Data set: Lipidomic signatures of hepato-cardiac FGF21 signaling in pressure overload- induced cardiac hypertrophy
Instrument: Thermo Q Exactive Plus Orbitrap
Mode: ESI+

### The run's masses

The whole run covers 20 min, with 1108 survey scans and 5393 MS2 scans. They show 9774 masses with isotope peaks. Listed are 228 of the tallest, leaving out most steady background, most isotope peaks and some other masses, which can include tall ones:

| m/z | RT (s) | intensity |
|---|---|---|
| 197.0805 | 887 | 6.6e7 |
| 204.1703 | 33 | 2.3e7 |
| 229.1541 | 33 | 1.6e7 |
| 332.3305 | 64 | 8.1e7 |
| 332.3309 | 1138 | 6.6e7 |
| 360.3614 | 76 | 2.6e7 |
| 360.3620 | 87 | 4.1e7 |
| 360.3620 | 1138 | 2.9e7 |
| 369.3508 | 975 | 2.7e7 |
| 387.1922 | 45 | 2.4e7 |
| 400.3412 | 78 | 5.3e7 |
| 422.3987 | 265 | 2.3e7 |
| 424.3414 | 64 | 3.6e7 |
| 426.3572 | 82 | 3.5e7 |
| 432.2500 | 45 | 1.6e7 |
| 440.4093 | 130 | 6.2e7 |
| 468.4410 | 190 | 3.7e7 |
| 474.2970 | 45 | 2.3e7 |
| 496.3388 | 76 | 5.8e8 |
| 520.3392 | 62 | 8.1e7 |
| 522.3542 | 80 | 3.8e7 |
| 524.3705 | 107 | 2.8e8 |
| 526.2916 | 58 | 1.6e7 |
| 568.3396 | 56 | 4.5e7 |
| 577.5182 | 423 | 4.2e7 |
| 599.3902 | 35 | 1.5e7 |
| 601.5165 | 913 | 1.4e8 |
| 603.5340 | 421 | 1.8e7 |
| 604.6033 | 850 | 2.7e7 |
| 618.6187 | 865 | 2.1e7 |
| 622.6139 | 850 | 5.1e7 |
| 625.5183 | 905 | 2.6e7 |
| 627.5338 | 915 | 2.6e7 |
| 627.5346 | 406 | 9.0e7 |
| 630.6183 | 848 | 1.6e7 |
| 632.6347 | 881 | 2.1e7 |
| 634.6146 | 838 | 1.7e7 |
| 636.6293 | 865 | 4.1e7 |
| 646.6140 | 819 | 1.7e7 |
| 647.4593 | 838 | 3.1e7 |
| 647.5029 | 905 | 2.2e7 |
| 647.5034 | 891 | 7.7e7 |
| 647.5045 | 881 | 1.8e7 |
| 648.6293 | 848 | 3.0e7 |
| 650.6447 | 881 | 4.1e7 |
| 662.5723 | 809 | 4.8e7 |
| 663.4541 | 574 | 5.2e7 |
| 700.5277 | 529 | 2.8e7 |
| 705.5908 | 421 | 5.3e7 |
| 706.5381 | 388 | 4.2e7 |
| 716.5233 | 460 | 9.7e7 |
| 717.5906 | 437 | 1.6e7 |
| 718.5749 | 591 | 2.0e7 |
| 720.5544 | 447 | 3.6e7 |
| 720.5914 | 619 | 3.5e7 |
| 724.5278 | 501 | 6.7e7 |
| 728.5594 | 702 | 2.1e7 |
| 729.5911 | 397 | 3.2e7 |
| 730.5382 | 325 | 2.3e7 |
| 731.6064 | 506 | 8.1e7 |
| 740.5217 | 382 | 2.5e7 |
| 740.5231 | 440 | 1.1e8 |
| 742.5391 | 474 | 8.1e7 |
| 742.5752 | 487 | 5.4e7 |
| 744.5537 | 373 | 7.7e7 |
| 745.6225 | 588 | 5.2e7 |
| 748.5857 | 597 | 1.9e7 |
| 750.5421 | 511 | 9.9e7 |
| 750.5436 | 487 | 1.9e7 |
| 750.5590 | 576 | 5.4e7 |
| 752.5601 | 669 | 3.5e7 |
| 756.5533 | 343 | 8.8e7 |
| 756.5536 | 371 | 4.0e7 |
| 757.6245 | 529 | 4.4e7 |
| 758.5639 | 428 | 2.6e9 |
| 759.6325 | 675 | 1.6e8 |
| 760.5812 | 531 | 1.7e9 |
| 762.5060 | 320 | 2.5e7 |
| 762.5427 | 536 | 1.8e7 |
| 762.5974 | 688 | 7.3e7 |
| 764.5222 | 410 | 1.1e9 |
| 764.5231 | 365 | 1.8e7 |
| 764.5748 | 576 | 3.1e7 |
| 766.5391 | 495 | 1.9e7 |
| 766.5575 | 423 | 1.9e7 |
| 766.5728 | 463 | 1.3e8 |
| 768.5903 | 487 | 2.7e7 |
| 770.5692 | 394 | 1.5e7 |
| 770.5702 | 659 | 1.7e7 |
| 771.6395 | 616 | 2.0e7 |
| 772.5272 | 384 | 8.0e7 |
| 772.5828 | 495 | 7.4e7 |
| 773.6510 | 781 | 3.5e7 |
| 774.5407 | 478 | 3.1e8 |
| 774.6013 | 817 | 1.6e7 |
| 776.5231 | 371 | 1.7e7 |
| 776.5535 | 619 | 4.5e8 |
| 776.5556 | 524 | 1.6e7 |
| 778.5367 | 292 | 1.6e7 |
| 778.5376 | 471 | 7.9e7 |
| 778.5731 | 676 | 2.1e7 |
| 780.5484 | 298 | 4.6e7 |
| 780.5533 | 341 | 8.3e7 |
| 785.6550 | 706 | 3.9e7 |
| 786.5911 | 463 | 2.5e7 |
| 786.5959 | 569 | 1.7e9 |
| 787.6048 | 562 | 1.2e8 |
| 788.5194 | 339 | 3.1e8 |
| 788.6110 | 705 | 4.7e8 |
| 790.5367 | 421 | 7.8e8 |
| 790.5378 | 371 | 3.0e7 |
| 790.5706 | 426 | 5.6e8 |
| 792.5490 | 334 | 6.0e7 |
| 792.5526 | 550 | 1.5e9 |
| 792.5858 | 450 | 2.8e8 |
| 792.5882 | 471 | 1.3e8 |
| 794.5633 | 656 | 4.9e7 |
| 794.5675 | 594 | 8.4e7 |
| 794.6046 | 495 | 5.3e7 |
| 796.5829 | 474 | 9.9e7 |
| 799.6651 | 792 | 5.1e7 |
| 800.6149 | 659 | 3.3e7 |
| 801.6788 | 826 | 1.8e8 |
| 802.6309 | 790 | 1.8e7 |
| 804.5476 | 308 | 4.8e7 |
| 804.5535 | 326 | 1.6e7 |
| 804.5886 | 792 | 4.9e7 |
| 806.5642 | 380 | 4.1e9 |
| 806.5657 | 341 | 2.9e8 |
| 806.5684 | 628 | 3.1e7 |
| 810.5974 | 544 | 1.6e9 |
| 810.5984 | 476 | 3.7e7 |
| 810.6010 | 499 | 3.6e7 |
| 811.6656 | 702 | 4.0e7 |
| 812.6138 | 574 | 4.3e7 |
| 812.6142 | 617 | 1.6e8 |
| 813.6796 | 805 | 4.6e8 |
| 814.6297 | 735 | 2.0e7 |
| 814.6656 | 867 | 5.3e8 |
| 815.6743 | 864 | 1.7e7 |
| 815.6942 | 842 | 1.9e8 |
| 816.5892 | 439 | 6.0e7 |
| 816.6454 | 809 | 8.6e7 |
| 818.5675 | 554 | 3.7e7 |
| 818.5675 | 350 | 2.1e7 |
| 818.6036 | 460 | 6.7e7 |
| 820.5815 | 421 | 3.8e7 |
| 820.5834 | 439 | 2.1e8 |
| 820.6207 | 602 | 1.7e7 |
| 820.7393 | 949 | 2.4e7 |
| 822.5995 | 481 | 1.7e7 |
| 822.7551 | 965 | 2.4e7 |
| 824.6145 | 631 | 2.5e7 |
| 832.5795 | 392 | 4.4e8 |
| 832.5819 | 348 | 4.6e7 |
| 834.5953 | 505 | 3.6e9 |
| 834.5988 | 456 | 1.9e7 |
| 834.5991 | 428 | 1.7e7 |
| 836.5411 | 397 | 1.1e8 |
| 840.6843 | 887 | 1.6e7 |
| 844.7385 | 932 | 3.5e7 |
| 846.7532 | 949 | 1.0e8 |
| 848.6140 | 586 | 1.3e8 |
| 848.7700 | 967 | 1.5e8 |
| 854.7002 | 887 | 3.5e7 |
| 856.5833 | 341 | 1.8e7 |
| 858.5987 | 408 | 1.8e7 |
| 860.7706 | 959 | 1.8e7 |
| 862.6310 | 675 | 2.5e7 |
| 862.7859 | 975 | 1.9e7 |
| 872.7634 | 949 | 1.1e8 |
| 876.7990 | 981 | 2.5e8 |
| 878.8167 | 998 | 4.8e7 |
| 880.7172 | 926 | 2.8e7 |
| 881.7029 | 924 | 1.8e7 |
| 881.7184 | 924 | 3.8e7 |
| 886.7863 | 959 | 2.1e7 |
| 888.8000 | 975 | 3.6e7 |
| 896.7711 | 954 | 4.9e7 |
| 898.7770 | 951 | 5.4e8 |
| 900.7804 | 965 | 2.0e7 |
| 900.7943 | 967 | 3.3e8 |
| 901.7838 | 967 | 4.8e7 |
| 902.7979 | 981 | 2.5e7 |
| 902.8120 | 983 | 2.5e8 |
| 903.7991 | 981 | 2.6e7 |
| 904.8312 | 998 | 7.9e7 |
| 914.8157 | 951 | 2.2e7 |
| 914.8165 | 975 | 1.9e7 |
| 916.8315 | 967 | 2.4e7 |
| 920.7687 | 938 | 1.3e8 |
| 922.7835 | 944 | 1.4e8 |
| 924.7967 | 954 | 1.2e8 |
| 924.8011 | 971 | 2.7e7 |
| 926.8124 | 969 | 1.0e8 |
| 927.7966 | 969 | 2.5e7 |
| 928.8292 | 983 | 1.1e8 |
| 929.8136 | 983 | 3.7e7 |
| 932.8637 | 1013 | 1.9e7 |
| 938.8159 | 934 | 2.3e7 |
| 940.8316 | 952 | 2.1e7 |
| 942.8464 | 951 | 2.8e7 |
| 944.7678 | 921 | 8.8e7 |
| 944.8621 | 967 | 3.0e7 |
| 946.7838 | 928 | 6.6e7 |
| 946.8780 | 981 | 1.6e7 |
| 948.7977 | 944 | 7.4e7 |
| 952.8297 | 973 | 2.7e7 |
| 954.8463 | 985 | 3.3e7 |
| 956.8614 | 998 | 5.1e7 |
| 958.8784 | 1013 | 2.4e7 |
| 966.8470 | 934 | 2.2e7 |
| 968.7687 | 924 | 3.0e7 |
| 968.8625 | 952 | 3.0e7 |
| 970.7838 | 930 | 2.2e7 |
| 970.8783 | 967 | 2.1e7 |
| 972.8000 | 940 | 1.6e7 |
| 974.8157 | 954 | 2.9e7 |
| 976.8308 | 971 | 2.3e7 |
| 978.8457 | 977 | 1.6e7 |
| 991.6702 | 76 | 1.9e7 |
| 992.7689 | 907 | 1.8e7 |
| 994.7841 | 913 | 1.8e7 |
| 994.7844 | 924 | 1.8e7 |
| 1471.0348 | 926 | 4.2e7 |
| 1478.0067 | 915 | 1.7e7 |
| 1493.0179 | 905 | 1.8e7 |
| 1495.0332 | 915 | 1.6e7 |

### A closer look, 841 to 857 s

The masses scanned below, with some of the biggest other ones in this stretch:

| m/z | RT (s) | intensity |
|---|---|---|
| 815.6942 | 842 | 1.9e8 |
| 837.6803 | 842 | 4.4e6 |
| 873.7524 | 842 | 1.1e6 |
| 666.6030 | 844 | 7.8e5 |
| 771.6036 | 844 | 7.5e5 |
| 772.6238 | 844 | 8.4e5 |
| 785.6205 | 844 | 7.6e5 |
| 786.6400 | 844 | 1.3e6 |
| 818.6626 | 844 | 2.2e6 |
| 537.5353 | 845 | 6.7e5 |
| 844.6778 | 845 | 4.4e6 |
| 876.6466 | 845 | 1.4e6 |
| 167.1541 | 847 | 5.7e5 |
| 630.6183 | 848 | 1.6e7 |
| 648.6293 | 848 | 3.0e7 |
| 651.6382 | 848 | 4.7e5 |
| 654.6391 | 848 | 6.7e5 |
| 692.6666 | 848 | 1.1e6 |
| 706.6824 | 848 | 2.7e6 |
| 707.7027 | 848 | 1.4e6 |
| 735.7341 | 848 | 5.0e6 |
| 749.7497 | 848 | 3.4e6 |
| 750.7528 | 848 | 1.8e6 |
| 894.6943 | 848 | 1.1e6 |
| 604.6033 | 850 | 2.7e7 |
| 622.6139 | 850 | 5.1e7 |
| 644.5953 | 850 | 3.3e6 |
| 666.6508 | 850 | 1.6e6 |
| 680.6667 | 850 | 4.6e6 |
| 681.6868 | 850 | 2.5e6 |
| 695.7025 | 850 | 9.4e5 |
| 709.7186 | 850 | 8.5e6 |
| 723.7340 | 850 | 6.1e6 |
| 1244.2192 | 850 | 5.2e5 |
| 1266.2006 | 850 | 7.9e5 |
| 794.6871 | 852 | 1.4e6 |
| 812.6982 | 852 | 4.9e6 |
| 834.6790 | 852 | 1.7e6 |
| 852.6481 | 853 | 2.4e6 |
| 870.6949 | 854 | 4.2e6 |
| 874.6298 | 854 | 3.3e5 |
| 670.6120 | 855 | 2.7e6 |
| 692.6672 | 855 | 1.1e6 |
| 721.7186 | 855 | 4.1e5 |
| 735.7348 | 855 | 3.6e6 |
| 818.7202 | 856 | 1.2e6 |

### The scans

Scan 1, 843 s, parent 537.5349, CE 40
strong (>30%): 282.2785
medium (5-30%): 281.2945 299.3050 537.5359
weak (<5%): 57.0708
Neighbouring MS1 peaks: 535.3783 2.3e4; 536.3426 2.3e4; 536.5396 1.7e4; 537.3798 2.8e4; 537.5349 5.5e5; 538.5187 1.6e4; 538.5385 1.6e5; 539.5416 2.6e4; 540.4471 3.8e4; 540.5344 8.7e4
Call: Tentatively N-[2-(hexadecanoylamino)ethyl]hexadecanamide, CCCCCCCCCCCCCCCC(=O)NCCNC(=O)CCCCCCCCCCCCCCC or a related isomer (C34H68N2O2, [M+H]+). Estimated probability 0.51. Class: Fatty Acyls.
Peak assignments: 281.2945 C18H37N2+; 282.2785 C18H36NO+; 299.3050 C18H39N2O+; 537.5359 C34H69N2O2+ precursor
Possible structures for C34H68N2O2 [M+H]+ (probability): N-[2-(hexadecanoylamino)ethyl]hexadecanamide, CCCCCCCCCCCCCCCC(=O)NCCNC(=O)CCCCCCCCCCCCCCC (0.42); 2-hexyl-N-[2-(2-hexyldecanoylamino)ethyl]decanamide, CCCCCCCCC(CCCCCC)C(=O)NCCNC(=O)C(CCCCCC)CCCCCCCC (0.04); something else (0.54)

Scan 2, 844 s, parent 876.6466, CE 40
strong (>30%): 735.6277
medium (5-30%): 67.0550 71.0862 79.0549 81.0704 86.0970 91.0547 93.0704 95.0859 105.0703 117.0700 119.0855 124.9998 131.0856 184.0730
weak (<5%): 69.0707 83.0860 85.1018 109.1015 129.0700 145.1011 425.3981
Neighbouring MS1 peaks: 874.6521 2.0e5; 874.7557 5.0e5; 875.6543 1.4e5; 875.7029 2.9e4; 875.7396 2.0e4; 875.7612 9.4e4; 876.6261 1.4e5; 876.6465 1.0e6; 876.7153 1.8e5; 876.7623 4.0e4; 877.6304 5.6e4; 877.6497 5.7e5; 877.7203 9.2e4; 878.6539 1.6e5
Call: The ion is C51H91NO8P+. Estimated probability 0.99. Class: Glycerophospholipids.
Peak assignments: 67.0550 C5H7+; 69.0707 C5H9+; 71.0862 C5H11+; 79.0549 C6H7+; 81.0704 C6H9+; 85.1018 C6H13+; 86.0970 C5H12N+; 91.0547 C7H7+; 93.0704 C7H9+; 95.0859 C7H11+; 105.0703 C8H9+; 117.0700 C9H9+; 119.0855 C9H11+; 124.9998 C2H6O4P+; 129.0700 C10H9+; 131.0856 C10H11+

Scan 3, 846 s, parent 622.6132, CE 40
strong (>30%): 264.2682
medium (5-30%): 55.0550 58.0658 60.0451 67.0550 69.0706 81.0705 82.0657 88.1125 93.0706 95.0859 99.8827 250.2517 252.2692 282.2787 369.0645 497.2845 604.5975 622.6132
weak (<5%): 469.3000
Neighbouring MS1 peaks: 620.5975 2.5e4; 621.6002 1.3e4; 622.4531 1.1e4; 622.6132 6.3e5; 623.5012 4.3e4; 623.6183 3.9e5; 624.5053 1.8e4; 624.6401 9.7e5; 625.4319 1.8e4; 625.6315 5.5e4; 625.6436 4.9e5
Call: Lipid: Cer 18:1;O2/22:0 (C40H79NO3, [M+H]+).
Peak assignments: 55.0550 C4H7+; 58.0658 C3H8N+; 60.0451 C2H6NO+; 67.0550 C5H7+; 69.0706 C5H9+; 81.0705 C6H9+; 82.0657 C5H8N+; 88.1125 C5H14N+; 93.0706 C7H9+; 95.0859 C7H11+; 252.2692 C17H34N+; 264.2682 C18H34N+; 282.2787 C18H36NO+; 622.6132 C40H80NO3+ precursor

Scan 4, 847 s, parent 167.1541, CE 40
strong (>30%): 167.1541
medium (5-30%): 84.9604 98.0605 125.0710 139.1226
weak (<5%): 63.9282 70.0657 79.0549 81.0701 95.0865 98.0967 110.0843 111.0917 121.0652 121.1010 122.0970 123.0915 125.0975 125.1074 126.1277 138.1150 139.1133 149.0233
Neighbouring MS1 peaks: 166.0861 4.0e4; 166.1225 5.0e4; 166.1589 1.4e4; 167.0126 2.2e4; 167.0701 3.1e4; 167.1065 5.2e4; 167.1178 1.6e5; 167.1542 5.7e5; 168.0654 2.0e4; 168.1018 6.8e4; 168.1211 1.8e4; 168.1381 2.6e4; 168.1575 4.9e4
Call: Tentative composition C10H19N2+.

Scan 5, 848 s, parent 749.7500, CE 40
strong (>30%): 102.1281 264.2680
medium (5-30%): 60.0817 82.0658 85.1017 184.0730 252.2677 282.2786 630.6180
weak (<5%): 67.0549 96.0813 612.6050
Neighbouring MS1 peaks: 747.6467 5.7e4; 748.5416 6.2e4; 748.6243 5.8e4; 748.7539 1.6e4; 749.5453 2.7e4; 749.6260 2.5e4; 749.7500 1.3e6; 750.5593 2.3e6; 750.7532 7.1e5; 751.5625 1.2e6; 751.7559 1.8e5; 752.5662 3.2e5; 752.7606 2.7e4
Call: Tentatively the lipid Cer 48:2;O2 (C48H93NO3, [M+NH4]+). Estimated probability 0.60.
Peak assignments: 60.0817 C3H10N+; 82.0658 C5H8N+; 85.1017 C6H13+; 96.0813 C6H10N+; 102.1281 C6H16N+; 252.2677 C17H34N+; 264.2680 C18H34N+; 282.2786 C18H36NO+

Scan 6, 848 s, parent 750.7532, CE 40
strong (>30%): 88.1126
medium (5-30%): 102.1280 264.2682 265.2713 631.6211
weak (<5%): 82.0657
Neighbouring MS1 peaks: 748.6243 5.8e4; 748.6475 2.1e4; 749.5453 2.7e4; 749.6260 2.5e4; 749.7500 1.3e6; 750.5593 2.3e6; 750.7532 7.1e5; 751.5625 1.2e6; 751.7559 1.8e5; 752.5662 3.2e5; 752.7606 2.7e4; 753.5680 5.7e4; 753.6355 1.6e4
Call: Small ions: 102.1280 C6H16N+, 88.1126 C5H14N+. Formula: undetermined. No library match. The spectrum may be mixed.

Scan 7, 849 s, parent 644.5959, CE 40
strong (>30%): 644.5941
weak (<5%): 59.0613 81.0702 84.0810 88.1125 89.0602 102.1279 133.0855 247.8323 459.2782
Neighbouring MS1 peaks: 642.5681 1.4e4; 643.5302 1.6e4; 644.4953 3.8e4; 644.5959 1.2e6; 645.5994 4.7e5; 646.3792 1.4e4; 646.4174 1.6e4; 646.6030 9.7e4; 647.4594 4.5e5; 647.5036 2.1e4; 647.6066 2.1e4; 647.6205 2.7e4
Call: Elutes with scan 3, and together they fit one molecule, C40H79NO3, as [M+H]+ there and [M+Na]+ here. Likely the lipid Cer 40:1;O2 (C40H79NO3, [M+Na]+). Estimated probability 0.73.
Peak assignments: 81.0702 C6H9+; 84.0810 C5H10N+; 88.1125 C5H14N+; 102.1279 C6H16N+; 644.5941 C40H79NNaO3+ precursor

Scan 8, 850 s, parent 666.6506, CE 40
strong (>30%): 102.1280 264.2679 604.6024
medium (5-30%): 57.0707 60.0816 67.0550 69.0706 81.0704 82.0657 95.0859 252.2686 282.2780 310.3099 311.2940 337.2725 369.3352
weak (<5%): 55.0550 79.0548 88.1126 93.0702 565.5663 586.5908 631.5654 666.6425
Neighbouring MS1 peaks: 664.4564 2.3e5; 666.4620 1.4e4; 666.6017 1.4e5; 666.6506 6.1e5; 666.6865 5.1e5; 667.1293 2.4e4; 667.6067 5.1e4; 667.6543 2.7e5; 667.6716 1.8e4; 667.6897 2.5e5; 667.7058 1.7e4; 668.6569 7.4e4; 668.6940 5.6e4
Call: Small ions: 102.1280 C6H16N+, 95.0859 C7H11+, 82.0657 C5H8N+, 81.0704 C6H9+, 69.0706 C5H9+, 67.0550 C5H7+, 60.0816 C3H10N+, 57.0707 C4H9+. Formula: undetermined. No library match. The spectrum may be mixed.

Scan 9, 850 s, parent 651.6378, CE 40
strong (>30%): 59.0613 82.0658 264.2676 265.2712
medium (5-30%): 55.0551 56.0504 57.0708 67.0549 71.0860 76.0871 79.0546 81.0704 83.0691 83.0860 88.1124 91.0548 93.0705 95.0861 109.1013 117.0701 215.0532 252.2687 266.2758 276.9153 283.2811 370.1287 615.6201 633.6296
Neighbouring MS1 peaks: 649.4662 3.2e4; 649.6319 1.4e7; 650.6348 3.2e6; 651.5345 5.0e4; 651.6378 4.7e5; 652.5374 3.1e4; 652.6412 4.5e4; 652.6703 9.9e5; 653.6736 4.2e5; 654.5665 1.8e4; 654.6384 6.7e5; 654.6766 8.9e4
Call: C41H83N2O3+; most likely C41H82N2O3 as [M+H]+. No structure assigned. A better scan would help confirm this. Estimated probability 0.86.
Peak assignments: 55.0551 C4H7+; 56.0504 C3H6N+; 57.0708 C4H9+; 59.0613 C2H7N2+; 67.0549 C5H7+; 71.0860 C5H11+; 79.0546 C6H7+; 81.0704 C6H9+; 82.0658 C5H8N+; 83.0860 C6H11+; 88.1124 C5H14N+; 91.0548 C7H7+; 93.0705 C7H9+; 95.0861 C7H11+; 109.1013 C8H13+; 117.0701 C9H9+; 252.2687 C17H34N+; 615.6201 C41H79N2O+ loss of 2 H2O; 633.6296 C41H81N2O2+ loss of H2O
Possible structures for C41H82N2O3 [M+H]+ (probability): CCCCCCCCCCCCCC=CC(O)C(CO)NC(=O)CCCCCCCCCCCCCCCCCCCCCCN (in silico) (0.10); something else (0.90)

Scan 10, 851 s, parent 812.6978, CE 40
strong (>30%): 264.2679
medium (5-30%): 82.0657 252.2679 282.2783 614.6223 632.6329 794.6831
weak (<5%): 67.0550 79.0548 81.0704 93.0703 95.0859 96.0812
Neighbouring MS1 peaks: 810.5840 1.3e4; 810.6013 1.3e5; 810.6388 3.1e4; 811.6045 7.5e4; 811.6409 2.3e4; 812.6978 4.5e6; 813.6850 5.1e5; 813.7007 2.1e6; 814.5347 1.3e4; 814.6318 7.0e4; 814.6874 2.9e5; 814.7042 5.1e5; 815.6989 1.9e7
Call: The fragments point to hexosylceramide: HexCer 18:1;O2/24:0, C48H93NO8, [M+H]+.
Peak assignments: 67.0550 C5H7+; 82.0657 C5H8N+; 252.2679 C17H34N+; 264.2679 C18H34N+; 282.2783 C18H36NO+; 614.6223 C42H80NO+; 632.6329 C42H82NO2+

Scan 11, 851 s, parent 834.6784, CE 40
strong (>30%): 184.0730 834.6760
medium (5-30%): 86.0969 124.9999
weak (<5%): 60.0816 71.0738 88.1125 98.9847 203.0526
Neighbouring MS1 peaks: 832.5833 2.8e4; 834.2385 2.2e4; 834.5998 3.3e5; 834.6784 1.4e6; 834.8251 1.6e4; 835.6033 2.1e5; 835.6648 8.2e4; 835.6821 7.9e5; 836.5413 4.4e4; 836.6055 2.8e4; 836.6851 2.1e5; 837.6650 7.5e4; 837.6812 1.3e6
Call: Comes out with scan 10, and together they fit one molecule, C48H93NO8, as [M+H]+ there and [M+Na]+ here. Going by this scan only: Small ions: 86.0969 C5H12N+, 60.0816 C3H10N+. Formula: undetermined. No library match.

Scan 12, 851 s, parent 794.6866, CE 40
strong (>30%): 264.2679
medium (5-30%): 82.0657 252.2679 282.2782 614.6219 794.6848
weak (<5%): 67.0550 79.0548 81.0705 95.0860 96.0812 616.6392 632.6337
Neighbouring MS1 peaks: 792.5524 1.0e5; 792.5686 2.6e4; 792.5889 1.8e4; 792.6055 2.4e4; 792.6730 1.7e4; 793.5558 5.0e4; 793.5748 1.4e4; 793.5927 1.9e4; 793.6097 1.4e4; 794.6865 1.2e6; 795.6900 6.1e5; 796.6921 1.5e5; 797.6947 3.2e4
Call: Elutes with scan 10, and together they fit one molecule, C48H93NO8, as [M+H]+ there and [M+H-H2O]+ here. That would make the ion C48H92NO7+.
Peak assignments: 67.0550 C5H7+; 82.0657 C5H8N+; 252.2679 C17H34N+; 264.2679 C18H34N+; 282.2782 C18H36NO+; 614.6219 C42H80NO+; 794.6848 C48H92NO7+ precursor

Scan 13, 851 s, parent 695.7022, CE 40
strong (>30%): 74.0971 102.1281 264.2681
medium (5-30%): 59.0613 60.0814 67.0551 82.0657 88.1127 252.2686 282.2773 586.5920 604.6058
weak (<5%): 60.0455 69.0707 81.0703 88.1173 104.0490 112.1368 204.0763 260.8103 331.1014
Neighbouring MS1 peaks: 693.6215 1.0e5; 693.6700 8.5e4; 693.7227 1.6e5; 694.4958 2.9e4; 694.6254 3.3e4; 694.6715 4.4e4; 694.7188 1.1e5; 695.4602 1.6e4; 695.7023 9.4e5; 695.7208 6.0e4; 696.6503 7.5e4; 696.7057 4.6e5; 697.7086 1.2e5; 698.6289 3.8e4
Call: Formula candidates: C44H91N2O3+, score 0.53. Top candidate: [M+H]+ of C44H90N2O3. Under C44H91N2O3+: assigned ions: 264.2681 C18H34N+, 252.2686 C17H34N+, 102.1281 C6H16N+, 88.1127 C5H14N+, 82.0657 C5H8N+, 74.0971 C4H12N+, 69.0707 C5H9+, 67.0551 C5H7+, 60.0814 C3H10N+, 59.0613 C2H7N2+. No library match.

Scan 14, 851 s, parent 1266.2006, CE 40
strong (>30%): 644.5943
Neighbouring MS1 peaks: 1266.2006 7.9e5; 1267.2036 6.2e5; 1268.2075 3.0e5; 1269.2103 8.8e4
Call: Appears at about the same time as scan 3, and together they fit one molecule, C40H79NO3, as [M+H]+ there and [2M+Na]+ here. That would make the ion C80H158N2NaO6+.

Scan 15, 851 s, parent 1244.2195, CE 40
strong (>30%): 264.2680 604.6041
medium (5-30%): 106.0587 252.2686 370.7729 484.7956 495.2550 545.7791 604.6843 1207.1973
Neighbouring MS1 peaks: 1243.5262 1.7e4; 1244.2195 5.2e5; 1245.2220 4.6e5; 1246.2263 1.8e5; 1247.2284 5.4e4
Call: Comes out with scan 3, and together they fit one molecule, C40H79NO3, as [M+H]+ there and [2M+H]+ here. That would make the ion C80H159N2O6+.
Peak assignments: 252.2686 C17H34N+; 264.2680 C18H34N+

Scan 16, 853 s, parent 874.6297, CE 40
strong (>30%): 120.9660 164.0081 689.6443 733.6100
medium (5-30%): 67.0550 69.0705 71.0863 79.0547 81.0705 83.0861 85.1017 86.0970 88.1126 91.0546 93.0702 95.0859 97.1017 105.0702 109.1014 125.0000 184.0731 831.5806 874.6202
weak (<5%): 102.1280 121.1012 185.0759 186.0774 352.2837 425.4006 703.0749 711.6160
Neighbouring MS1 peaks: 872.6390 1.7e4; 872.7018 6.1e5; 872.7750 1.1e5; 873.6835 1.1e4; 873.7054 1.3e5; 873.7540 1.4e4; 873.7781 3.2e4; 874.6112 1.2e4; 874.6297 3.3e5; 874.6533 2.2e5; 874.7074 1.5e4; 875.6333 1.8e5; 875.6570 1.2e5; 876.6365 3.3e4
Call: Tentative composition C51H89NO8P+. Estimated probability 0.51.
Peak assignments: 67.0550 C5H7+; 69.0705 C5H9+; 71.0863 C5H11+; 79.0547 C6H7+; 81.0705 C6H9+; 83.0861 C6H11+; 85.1017 C6H13+; 86.0970 C5H12N+; 88.1126 C5H14N+; 91.0546 C7H7+; 93.0702 C7H9+; 95.0859 C7H11+; 97.1017 C7H13+; 105.0702 C8H9+; 109.1014 C8H13+; 125.0000 C2H6O4P+; 352.2837 C21H38NO3+; 689.6443 C45H85O4+; 831.5806 C48H82NO8P+•

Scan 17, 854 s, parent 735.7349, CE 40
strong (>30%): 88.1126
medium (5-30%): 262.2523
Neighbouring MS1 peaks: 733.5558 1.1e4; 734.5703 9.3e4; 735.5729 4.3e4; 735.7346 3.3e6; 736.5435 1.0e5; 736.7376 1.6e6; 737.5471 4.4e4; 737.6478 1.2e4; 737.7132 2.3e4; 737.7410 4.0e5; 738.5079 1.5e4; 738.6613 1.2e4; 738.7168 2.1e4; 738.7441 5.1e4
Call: Small ions: 88.1126 C5H14N+. Formula candidates: C47H95N2O3+, score 0.23. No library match.

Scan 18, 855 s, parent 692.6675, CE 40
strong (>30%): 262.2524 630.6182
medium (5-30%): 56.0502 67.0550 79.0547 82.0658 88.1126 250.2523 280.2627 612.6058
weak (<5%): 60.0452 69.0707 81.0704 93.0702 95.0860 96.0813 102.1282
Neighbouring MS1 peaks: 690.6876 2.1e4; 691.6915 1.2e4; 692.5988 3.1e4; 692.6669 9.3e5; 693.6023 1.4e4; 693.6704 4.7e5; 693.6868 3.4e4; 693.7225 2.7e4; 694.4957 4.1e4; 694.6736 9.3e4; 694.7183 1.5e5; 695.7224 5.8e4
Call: Small ions: 88.1126 C5H14N+, 82.0658 C5H8N+, 79.0547 C6H7+, 67.0550 C5H7+, 56.0502 C3H6N+. Formula: undetermined. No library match.

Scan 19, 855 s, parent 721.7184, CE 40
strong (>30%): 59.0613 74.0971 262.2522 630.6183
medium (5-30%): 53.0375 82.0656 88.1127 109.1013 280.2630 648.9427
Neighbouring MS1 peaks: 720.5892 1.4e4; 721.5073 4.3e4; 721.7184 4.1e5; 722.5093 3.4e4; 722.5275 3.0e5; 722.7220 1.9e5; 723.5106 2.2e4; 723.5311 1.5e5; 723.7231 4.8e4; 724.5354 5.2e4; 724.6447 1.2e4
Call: Small ions: 109.1013 C8H13+, 88.1127 C5H14N+, 82.0656 C5H8N+, 74.0971 C4H12N+, 59.0613 C2H7N2+. Formula candidates: C46H93N2O3+, score 0.43. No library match.

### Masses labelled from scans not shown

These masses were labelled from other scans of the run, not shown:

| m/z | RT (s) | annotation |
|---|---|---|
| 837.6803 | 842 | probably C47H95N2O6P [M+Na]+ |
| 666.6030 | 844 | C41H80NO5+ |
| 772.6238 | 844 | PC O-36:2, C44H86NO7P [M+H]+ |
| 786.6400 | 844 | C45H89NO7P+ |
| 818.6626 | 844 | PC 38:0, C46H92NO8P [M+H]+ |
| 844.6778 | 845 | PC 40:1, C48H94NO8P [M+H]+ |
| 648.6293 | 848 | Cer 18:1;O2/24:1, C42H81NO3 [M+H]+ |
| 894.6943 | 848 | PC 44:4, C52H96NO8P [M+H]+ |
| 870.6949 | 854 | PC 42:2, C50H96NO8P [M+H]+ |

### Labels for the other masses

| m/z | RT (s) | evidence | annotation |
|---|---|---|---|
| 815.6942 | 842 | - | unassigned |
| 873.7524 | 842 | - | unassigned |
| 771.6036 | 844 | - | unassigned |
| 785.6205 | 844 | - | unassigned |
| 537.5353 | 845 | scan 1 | tentatively N-[2-(hexadecanoylamino)ethyl]hexadecanamide or an isomer, C34H68N2O2 [M+H]+, usually a lab contaminant |
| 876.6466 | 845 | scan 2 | C51H91NO8P+ |
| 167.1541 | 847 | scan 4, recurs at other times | tentatively C10H19N2+ (perhaps background, or a peak's tail) |
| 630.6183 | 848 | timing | probably [M+H-H2O]+ of the molecule that gives 648.6293 (Cer 18:1;O2/24:1) |
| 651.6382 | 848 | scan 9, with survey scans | probably an isotope peak of 648.6293, and not the ion that its scan alone suggests |
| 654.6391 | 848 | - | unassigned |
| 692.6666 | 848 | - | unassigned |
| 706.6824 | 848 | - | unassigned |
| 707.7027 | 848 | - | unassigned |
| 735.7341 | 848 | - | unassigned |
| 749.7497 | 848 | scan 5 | tentatively Cer 48:2;O2, C48H93NO3 [M+NH4]+ |
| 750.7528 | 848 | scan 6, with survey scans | probably an isotope peak of 749.7497 |
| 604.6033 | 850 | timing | probably [M+H-H2O]+ of the molecule that gives 622.6139 (Cer 18:1;O2/22:0) |
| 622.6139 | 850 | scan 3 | Cer 18:1;O2/22:0, C40H79NO3 [M+H]+ |
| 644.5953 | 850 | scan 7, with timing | probably [M+Na]+ of the molecule that gives 622.6139 (Cer 18:1;O2/22:0) |
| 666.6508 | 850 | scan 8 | unassigned |
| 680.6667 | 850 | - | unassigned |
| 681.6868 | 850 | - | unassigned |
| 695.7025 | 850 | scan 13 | unassigned |
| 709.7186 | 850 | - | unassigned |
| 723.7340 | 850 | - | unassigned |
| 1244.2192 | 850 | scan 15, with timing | probably [2M+H]+ of the molecule that gives 622.6139 (Cer 18:1;O2/22:0) |
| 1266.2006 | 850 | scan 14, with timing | probably [2M+Na]+ of the molecule that gives 622.6139 (Cer 18:1;O2/22:0) |
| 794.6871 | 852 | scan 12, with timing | probably [M+H-H2O]+ of the molecule that gives 812.6982 (HexCer 18:1;O2/24:0) |
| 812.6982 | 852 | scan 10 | HexCer 18:1;O2/24:0, C48H93NO8 [M+H]+ |
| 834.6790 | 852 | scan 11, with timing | probably [M+Na]+ of the molecule that gives 812.6982 (HexCer 18:1;O2/24:0) |
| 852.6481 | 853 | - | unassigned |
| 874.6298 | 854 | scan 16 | tentatively C51H89NO8P+ |
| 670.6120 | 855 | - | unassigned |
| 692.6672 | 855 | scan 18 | unassigned |
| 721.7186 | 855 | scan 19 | unassigned |
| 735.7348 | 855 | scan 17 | unassigned |
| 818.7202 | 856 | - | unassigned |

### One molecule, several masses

- At 848 s, 2 masses probably come from one molecule, Cer 18:1;O2/24:1 (C42H81NO3): 648.6293 [M+H]+ and 630.6183 [M+H-H2O]+.
- At 850 s, 5 masses probably come from one molecule, Cer 18:1;O2/22:0 (C40H79NO3): 622.6139 [M+H]+, 644.5953 [M+Na]+, 604.6033 [M+H-H2O]+, 1244.2192 [2M+H]+ and 1266.2006 [2M+Na]+.
- At 852 s, 3 masses probably come from one molecule, HexCer 18:1;O2/24:0 (C48H93NO8): 812.6982 [M+H]+, 834.6790 [M+Na]+ and 794.6871 [M+H-H2O]+.